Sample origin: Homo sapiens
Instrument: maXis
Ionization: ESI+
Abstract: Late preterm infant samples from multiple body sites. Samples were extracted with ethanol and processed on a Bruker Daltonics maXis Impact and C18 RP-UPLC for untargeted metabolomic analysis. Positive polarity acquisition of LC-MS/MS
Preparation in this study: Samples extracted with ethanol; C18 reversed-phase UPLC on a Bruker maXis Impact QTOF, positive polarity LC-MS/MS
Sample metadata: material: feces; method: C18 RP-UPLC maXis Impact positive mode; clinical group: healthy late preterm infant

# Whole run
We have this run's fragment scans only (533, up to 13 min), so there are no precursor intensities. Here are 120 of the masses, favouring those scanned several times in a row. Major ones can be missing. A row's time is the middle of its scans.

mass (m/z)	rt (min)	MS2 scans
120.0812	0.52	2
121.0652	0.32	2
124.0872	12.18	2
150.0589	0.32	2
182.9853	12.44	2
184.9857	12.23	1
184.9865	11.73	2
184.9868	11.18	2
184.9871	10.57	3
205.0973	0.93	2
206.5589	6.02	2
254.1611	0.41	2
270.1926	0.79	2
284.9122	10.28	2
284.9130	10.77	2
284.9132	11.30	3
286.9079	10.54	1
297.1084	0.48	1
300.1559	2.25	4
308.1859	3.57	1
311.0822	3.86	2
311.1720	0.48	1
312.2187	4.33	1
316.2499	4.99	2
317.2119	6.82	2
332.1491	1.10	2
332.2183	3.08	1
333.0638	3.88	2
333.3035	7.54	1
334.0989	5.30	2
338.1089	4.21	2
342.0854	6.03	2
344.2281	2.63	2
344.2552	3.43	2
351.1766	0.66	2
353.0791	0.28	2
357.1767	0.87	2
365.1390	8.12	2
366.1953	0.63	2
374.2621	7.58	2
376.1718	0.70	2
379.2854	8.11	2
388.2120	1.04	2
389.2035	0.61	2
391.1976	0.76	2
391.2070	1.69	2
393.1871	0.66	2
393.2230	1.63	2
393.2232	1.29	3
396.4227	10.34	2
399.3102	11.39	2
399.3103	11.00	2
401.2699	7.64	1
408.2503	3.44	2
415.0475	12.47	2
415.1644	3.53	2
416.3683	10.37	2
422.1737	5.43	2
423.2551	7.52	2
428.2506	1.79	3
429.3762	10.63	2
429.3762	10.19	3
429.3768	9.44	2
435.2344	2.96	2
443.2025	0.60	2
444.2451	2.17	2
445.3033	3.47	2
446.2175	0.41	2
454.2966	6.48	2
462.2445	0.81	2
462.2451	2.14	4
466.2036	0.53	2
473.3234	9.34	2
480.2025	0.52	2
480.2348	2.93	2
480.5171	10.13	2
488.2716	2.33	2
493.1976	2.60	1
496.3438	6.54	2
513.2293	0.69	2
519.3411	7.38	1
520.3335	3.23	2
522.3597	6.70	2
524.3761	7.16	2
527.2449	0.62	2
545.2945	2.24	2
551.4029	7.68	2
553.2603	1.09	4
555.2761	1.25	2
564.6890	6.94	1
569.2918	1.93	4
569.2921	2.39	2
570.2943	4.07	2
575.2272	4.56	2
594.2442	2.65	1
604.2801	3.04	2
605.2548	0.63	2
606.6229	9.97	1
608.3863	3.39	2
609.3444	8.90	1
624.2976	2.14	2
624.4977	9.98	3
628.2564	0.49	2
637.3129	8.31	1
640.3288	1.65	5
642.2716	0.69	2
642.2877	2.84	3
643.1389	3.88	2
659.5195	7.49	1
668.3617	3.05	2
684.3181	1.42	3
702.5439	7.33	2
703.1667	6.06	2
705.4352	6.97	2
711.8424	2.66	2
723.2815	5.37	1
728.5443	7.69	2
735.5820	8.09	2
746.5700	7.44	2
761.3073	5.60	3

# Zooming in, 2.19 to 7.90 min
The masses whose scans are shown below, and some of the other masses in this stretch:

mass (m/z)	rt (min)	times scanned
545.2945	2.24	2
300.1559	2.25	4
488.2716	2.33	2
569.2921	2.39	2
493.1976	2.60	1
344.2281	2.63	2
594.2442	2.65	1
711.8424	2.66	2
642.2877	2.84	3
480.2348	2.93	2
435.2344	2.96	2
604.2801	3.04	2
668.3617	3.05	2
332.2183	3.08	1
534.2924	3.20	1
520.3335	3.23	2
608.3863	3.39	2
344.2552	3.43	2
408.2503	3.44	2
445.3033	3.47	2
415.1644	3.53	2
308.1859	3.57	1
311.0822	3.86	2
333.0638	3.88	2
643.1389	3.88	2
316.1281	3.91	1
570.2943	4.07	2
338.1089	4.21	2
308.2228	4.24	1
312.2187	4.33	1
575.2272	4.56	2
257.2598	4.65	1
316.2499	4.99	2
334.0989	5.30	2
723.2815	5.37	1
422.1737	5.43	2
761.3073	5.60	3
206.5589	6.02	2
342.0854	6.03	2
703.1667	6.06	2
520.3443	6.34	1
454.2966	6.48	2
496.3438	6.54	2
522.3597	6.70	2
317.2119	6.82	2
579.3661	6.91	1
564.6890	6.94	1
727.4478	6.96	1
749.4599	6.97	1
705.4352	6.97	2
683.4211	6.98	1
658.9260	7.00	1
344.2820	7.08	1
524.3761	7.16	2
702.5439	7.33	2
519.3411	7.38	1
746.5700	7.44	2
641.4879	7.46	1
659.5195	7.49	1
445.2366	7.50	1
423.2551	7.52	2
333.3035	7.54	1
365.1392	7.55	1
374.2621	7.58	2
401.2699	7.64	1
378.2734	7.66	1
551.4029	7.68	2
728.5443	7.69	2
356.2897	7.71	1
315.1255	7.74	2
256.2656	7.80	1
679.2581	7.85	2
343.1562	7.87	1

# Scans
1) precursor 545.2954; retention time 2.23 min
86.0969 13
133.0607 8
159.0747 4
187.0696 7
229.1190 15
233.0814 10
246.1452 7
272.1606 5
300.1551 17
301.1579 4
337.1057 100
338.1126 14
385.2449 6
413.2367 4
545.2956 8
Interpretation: Ion formula probably C23H41N6O9+. This spectrum alone may not be enough to confirm it. Much of the strong signal is not assigned to this ion.

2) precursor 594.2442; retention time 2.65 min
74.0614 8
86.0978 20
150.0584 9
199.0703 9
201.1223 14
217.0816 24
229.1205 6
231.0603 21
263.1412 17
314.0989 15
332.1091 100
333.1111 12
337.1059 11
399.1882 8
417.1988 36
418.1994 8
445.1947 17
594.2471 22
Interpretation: Small ions: 86.0978 C5H12N+, 74.0614 C3H8NO+. Commonly read as 86.0978 (leucine or isoleucine immonium), though other structures fit. Formula: undetermined. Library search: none.

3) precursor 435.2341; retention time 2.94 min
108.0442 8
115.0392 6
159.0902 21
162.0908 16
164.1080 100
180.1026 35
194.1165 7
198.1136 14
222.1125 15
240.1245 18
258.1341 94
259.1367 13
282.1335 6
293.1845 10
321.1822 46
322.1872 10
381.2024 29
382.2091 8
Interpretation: C19H35N2O9+; most likely C19H34N2O9 as [M+H]+. No structure assigned.
Peak assignments:
- m/z 382.2091 C16H32NO9+ (C3H3N lost)
- m/z 381.2024 C19H29N2O6+ (3 H2O lost)
- m/z 321.1822 C17H25N2O4+
- m/z 258.1341 C12H20NO5+ (C7H15NO4 lost)
- m/z 240.1245 C12H18NO4+ (C7H17NO5 lost)
- m/z 222.1125 C12H16NO3+
- m/z 198.1136 C10H16NO3+
- m/z 180.1026 C10H14NO2+
- m/z 164.1080 C10H14NO+
- m/z 162.0908 C10H12NO+
- m/z 115.0392 C5H7O3+
- m/z 108.0442 C6H6NO+

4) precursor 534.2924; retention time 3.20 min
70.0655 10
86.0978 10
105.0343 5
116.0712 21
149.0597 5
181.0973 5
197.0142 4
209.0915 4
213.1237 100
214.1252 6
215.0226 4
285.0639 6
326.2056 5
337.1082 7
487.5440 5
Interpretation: C26H40N5O7+; most likely C26H39N5O7 as [M+H]+. No structure assigned.
Peak assignments:
- m/z 337.1082 C15H17N2O7+ (C11H23N3 lost)
- m/z 285.0639 C13H9N4O4+
- m/z 213.1237 C10H17N2O3+
- m/z 181.0973 C9H13N2O2+
- m/z 149.0597 C9H9O2+
- m/z 116.0712 C5H10NO2+
- m/z 105.0343 C7H5O+
- m/z 86.0978 C5H12N+
- m/z 70.0655 C4H8N+

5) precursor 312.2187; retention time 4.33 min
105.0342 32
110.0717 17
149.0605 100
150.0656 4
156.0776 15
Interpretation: Composition C17H30NO4+; not identified further. This scan alone may not settle the call.
Peak assignments:
- m/z 149.0605 C9H9O2+
- m/z 105.0342 C7H5O+

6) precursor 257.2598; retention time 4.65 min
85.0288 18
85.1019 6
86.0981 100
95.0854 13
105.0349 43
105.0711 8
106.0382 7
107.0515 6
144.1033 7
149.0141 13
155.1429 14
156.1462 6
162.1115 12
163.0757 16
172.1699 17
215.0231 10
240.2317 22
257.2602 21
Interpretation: C15H33N2O+; most likely C15H32N2O as [M+H]+. No structure assigned.
Chance of each structure for C15H32N2O [M+H]+:
- N-(5-aminopentyl)decanamide, CCCCCCCCCC(=O)NCCCCCN (in silico): 0.13
- none of these: 0.87
Peak assignments:
- m/z 257.2602 C15H33N2O+ (precursor)
- m/z 240.2317 C15H30NO+ (NH3 lost)
- m/z 172.1699 C10H22NO+ (C5H11N lost)
- m/z 155.1429 C10H19O+ (C5H14N2 lost)
- m/z 105.0711 C8H9+
- m/z 95.0854 C7H11+
- m/z 86.0981 C5H12N+ (C10H21NO lost)
- m/z 85.1019 C6H13+ (C9H20N2O lost)

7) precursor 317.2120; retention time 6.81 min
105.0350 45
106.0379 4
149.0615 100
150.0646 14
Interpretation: A weak lead: FA 18:3;O, C18H30O3, [M+Na]+. Another ion of the same compound would help confirm this.
Peak assignments:
- m/z 149.0615 C9H9O2+
- m/z 105.0350 C7H5O+

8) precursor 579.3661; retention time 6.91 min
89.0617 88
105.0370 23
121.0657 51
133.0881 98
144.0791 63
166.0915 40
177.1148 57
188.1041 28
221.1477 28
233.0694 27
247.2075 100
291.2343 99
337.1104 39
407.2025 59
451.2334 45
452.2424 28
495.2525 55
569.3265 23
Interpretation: Small ions: 89.0617 C4H9O2+. Commonly read as 89.0617 (polyethylene glycol unit), though other structures fit. Formula: undetermined. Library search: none.

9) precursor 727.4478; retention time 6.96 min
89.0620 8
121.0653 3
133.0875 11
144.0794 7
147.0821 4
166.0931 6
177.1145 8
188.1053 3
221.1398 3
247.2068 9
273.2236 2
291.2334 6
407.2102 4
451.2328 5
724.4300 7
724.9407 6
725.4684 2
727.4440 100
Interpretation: Small ions: 89.0620 C4H9O2+. Commonly read as 89.0620 (polyethylene glycol unit), though other structures fit. Formula candidates: C39H69O8P2+, score 0.09. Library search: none.

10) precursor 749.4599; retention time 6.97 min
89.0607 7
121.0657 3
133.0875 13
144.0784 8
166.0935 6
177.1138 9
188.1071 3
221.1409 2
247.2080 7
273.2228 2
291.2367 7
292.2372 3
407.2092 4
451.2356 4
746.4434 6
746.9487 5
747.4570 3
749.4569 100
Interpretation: Small ions: 89.0607 C4H9O2+. Commonly read as 89.0607 (polyethylene glycol unit), though other structures fit. Formula: undetermined. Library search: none.

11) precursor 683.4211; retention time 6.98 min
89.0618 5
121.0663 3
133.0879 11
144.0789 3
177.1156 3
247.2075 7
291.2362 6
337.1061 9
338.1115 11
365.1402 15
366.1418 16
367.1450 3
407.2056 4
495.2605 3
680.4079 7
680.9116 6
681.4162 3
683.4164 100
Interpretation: Small ions: 89.0618 C4H9O2+. Commonly read as 89.0618 (polyethylene glycol unit), though other structures fit. Formula: undetermined. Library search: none.

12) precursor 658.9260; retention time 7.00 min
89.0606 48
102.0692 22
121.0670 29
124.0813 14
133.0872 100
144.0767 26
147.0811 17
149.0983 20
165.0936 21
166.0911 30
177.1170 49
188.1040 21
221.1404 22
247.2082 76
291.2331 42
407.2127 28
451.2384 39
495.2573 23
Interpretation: Small ions: 89.0606 C4H9O2+. Commonly read as 89.0606 (polyethylene glycol unit), though other structures fit. Formula: undetermined. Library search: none.

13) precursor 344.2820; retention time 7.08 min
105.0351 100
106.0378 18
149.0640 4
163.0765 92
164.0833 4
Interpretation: Formula candidates: C19H38NO4+, score 0.44. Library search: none.

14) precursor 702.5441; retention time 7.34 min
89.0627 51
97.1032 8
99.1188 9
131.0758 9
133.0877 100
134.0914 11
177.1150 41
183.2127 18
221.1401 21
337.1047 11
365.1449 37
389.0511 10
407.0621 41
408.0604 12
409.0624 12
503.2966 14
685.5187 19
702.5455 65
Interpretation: Ion formula probably C35H76NO12+.
Peak assignments:
- m/z 702.5455 C35H76NO12+ (precursor)
- m/z 685.5187 C35H73O12+ (NH3 lost)
- m/z 221.1401 C10H21O5+
- m/z 183.2127 C13H27+
- m/z 133.0877 C6H13O3+
- m/z 99.1188 C7H15+
- m/z 97.1032 C7H13+

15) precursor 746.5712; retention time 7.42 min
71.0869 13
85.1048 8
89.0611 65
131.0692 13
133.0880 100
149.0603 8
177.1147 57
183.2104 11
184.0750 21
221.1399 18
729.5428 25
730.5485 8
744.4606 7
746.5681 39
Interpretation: Ion formula probably C37H80NO13+. Likely class: Organooxygen compounds. This scan alone may not settle the call.
Peak assignments:
- m/z 746.5681 C37H80NO13+ (precursor)
- m/z 729.5428 C37H77O13+ (NH3 lost)
- m/z 221.1399 C10H21O5+
- m/z 184.0750 C12H10NO+
- m/z 183.2104 C13H27+
- m/z 177.1147 C8H17O4+
- m/z 149.0603 C9H9O2+
- m/z 133.0880 C6H13O3+
- m/z 131.0692 C6H11O3+
- m/z 89.0611 C4H9O2+
- m/z 71.0869 C5H11+

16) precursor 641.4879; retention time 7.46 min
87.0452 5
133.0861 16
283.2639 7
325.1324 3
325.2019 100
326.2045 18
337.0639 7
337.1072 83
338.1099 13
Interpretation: Ion formula probably C33H69O11+. This scan alone may not settle the call.
Peak assignments:
- m/z 325.2019 C18H29O5+
- m/z 283.2639 C18H35O2+
- m/z 133.0861 C6H13O3+
- m/z 87.0452 C4H7O2+

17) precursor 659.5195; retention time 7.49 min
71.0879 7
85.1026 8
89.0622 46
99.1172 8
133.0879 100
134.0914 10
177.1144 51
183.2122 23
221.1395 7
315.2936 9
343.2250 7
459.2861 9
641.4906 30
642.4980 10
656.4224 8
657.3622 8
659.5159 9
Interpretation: Ion formula probably C39H72NaO6+. This spectrum alone may not be enough to confirm it.
Peak assignments:
- m/z 315.2936 C19H39O3+
- m/z 183.2122 C13H27+
- m/z 99.1172 C7H15+
- m/z 85.1026 C6H13+

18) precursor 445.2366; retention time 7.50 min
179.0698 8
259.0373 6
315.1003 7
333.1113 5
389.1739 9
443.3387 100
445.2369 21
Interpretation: Ion formula probably C20H39NaO7P+. Much of the strong signal is not assigned to this ion.

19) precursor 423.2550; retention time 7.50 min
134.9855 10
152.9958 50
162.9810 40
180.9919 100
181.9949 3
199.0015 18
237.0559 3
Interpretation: Tentatively dibutyl 2-dibutoxyphosphorylbutanedioate, CCCCOC(=O)CC(C(=O)OCCCC)P(=O)(OCCCC)OCCCC (C20H39O7P, [M+H]+). This scan alone may not settle the call.
Chance of each structure for C20H39O7P [M+H]+:
- dibutyl 2-dibutoxyphosphorylbutanedioate, CCCCOC(=O)CC(C(=O)OCCCC)P(=O)(OCCCC)OCCCC: 0.57
- none of these: 0.43
Peak assignments:
- m/z 180.9919 C4H6O6P+
- m/z 162.9810 C4H4O5P+
- m/z 152.9958 C3H6O5P+
- m/z 134.9855 C3H4O4P+

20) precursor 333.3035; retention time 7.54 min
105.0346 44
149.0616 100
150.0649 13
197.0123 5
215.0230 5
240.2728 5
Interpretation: Ion formula probably C19H41O4+. This scan alone may not settle the call. Much of the strong signal is not assigned to this ion.

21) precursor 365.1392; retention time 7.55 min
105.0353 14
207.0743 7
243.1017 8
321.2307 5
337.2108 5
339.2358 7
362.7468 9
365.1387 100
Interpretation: Ion formula probably C20H22NaO5+. This scan alone may not settle the call.

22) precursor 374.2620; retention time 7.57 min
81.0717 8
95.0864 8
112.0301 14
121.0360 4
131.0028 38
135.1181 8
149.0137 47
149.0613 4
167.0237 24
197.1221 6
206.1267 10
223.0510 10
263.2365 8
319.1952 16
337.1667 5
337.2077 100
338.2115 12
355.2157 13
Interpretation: Small ions: 135.1181 C10H15+, 95.0864 C7H11+, 81.0717 C6H9+. Formula: undetermined. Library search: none.

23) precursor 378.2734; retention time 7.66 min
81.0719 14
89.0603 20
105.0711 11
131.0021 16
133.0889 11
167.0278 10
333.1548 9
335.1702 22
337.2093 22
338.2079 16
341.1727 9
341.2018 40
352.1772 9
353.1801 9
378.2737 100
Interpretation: Small ions: 89.0603 C4H9O2+, 81.0719 C6H9+. Commonly read as 89.0603 (polyethylene glycol unit), though other structures fit. Formula: undetermined. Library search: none.

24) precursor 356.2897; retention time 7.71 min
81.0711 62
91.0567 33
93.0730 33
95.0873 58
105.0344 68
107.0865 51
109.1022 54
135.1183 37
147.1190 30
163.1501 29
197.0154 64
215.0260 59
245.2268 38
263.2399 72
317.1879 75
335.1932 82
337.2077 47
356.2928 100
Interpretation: Small ions: 163.1501 C12H19+, 135.1183 C10H15+, 109.1022 C8H13+, 107.0865 C8H11+, 95.0873 C7H11+, 81.0711 C6H9+. Formula: undetermined. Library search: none.

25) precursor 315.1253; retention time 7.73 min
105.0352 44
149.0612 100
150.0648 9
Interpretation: [M+H]+ of C18H18O5; probably Diethylene glycol dibenzoate, O=C(OCCOCCOC(=O)c1ccccc1)c1ccccc1 or a near isomer.
Chance of each structure for C18H18O5 [M+H]+:
- Diethylene glycol dibenzoate, O=C(OCCOCCOC(=O)c1ccccc1)c1ccccc1: 0.45
- none of these: 0.55
Peak assignments:
- m/z 149.0612 C9H9O2+ (C9H10O3 lost)
- m/z 105.0352 C7H5O+

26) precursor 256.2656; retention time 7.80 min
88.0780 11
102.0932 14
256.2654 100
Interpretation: C16H34NO+; most likely C16H33NO as [M+H]+. No structure assigned.
Peak assignments:
- m/z 256.2654 C16H34NO+ (precursor)
- m/z 102.0932 C5H12NO+ (C11H22 lost)

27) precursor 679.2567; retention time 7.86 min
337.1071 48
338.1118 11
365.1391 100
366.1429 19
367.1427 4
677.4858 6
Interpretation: Formula candidates: C40H39O10+, score 0.14. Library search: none.

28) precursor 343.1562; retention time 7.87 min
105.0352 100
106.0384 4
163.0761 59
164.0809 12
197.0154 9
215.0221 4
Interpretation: Tentatively Di(propylene glycol) dibenzoate, CC(COCC(C)OC(=O)c1ccccc1)OC(=O)c1ccccc1 (C20H22O5, [M+H]+).
Chance of each structure for C20H22O5 [M+H]+:
- Di(propylene glycol) dibenzoate, CC(COCC(C)OC(=O)c1ccccc1)OC(=O)c1ccccc1: 0.60
- 2-(2-benzoyloxypropoxy)propyl benzoate, CC(COC(=O)c1ccccc1)OCC(C)OC(=O)c1ccccc1: 0.11
- 3-(3-benzoyloxypropoxy)propyl benzoate, O=C(OCCCOCCCOC(=O)c1ccccc1)c1ccccc1: 0.10
- 2-(1-benzoyloxypropan-2-yloxy)propyl benzoate, CC(COC(=O)c1ccccc1)OC(C)COC(=O)c1ccccc1: 0.09
- none of these: 0.10
Peak assignments:
- m/z 163.0761 C10H11O2+ (C10H12O3 lost)
- m/z 105.0352 C7H5O+

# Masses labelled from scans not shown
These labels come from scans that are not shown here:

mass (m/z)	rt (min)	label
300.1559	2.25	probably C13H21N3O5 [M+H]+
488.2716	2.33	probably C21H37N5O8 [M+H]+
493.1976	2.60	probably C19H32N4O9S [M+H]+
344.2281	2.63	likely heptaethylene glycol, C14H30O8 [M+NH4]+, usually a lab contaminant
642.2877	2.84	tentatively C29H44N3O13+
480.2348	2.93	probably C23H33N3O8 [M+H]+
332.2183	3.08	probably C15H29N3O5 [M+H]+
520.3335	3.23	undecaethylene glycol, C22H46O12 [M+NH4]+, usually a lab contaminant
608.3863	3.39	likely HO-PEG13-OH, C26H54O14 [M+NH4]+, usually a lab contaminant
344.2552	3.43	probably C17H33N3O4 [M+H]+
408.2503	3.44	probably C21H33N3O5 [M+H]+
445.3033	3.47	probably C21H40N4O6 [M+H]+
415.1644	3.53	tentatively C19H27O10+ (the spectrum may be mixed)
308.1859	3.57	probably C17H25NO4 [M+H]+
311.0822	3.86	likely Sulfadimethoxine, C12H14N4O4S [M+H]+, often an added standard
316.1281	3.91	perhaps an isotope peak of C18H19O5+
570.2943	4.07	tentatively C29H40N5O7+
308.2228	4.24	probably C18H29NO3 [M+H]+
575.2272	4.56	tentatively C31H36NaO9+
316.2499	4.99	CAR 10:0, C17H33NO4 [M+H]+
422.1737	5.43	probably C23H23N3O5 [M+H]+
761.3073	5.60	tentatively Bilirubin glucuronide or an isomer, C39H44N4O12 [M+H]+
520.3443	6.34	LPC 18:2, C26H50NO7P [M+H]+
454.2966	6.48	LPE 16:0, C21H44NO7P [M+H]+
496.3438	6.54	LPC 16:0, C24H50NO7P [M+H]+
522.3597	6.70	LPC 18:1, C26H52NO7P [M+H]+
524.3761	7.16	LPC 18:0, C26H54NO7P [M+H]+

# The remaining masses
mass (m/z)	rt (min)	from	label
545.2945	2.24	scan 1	tentatively C23H41N6O9+ (the spectrum may be mixed)
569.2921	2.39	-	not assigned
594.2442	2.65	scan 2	not assigned
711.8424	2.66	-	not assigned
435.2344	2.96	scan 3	probably C19H34N2O9 [M+H]+
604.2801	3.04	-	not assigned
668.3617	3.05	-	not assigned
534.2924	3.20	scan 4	probably C26H39N5O7 [M+H]+
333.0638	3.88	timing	probably [M+Na]+ of the molecule that gives 311.0822 (likely Sulfadimethoxine), often an added standard
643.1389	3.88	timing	probably [2M+Na]+ of the molecule that gives 311.0822 (likely Sulfadimethoxine), often an added standard
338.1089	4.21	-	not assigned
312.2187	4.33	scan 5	probably C17H30NO4+
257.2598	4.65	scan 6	probably C15H32N2O [M+H]+
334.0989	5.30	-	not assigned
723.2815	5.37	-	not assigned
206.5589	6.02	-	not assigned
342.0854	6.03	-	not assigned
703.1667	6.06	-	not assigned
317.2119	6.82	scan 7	tentatively FA 18:3;O, C18H30O3 [M+Na]+
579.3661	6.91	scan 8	not assigned
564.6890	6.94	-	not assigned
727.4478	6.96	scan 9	not assigned
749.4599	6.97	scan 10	not assigned
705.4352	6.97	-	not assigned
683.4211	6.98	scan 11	not assigned
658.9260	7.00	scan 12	not assigned
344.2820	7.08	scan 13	not assigned
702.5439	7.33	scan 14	tentatively C35H76NO12+
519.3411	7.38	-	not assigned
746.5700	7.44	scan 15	tentatively C37H80NO13+
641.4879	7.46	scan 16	tentatively C33H69O11+
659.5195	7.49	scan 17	tentatively C39H72NaO6+
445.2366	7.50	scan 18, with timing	probably [M+Na]+ of the molecule that gives 423.2551 (tentatively dibutyl 2-dibutoxyphosphorylbutanedioate), usually a lab contaminant
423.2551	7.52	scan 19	tentatively dibutyl 2-dibutoxyphosphorylbutanedioate, C20H39O7P [M+H]+, usually a lab contaminant
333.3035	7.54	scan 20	tentatively C19H41O4+ (the spectrum may be mixed)
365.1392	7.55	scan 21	tentatively C20H22NaO5+
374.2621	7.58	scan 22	not assigned
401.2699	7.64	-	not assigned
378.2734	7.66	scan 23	not assigned
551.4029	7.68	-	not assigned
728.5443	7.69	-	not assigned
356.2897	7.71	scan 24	not assigned
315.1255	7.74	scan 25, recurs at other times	likely Diethylene glycol dibenzoate or an isomer, C18H18O5 [M+H]+, usually a lab contaminant (perhaps background, or a peak's tail)
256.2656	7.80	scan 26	probably C16H33NO [M+H]+
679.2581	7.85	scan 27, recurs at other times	not assigned (perhaps background, or a peak's tail)
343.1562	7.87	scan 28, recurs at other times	tentatively Di(propylene glycol) dibenzoate, C20H22O5 [M+H]+, usually a lab contaminant (perhaps background, or a peak's tail)

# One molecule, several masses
- At 3.86 min, 3 masses probably come from one molecule, likely Sulfadimethoxine (C12H14N4O4S), often an added standard: 311.0822 [M+H]+, 333.0638 [M+Na]+ and 643.1389 [2M+Na]+.
- At 7.52 min, 2 masses probably come from one molecule, tentatively dibutyl 2-dibutoxyphosphorylbutanedioate (C20H39O7P), usually a lab contaminant: 423.2551 [M+H]+ and 445.2366 [M+Na]+.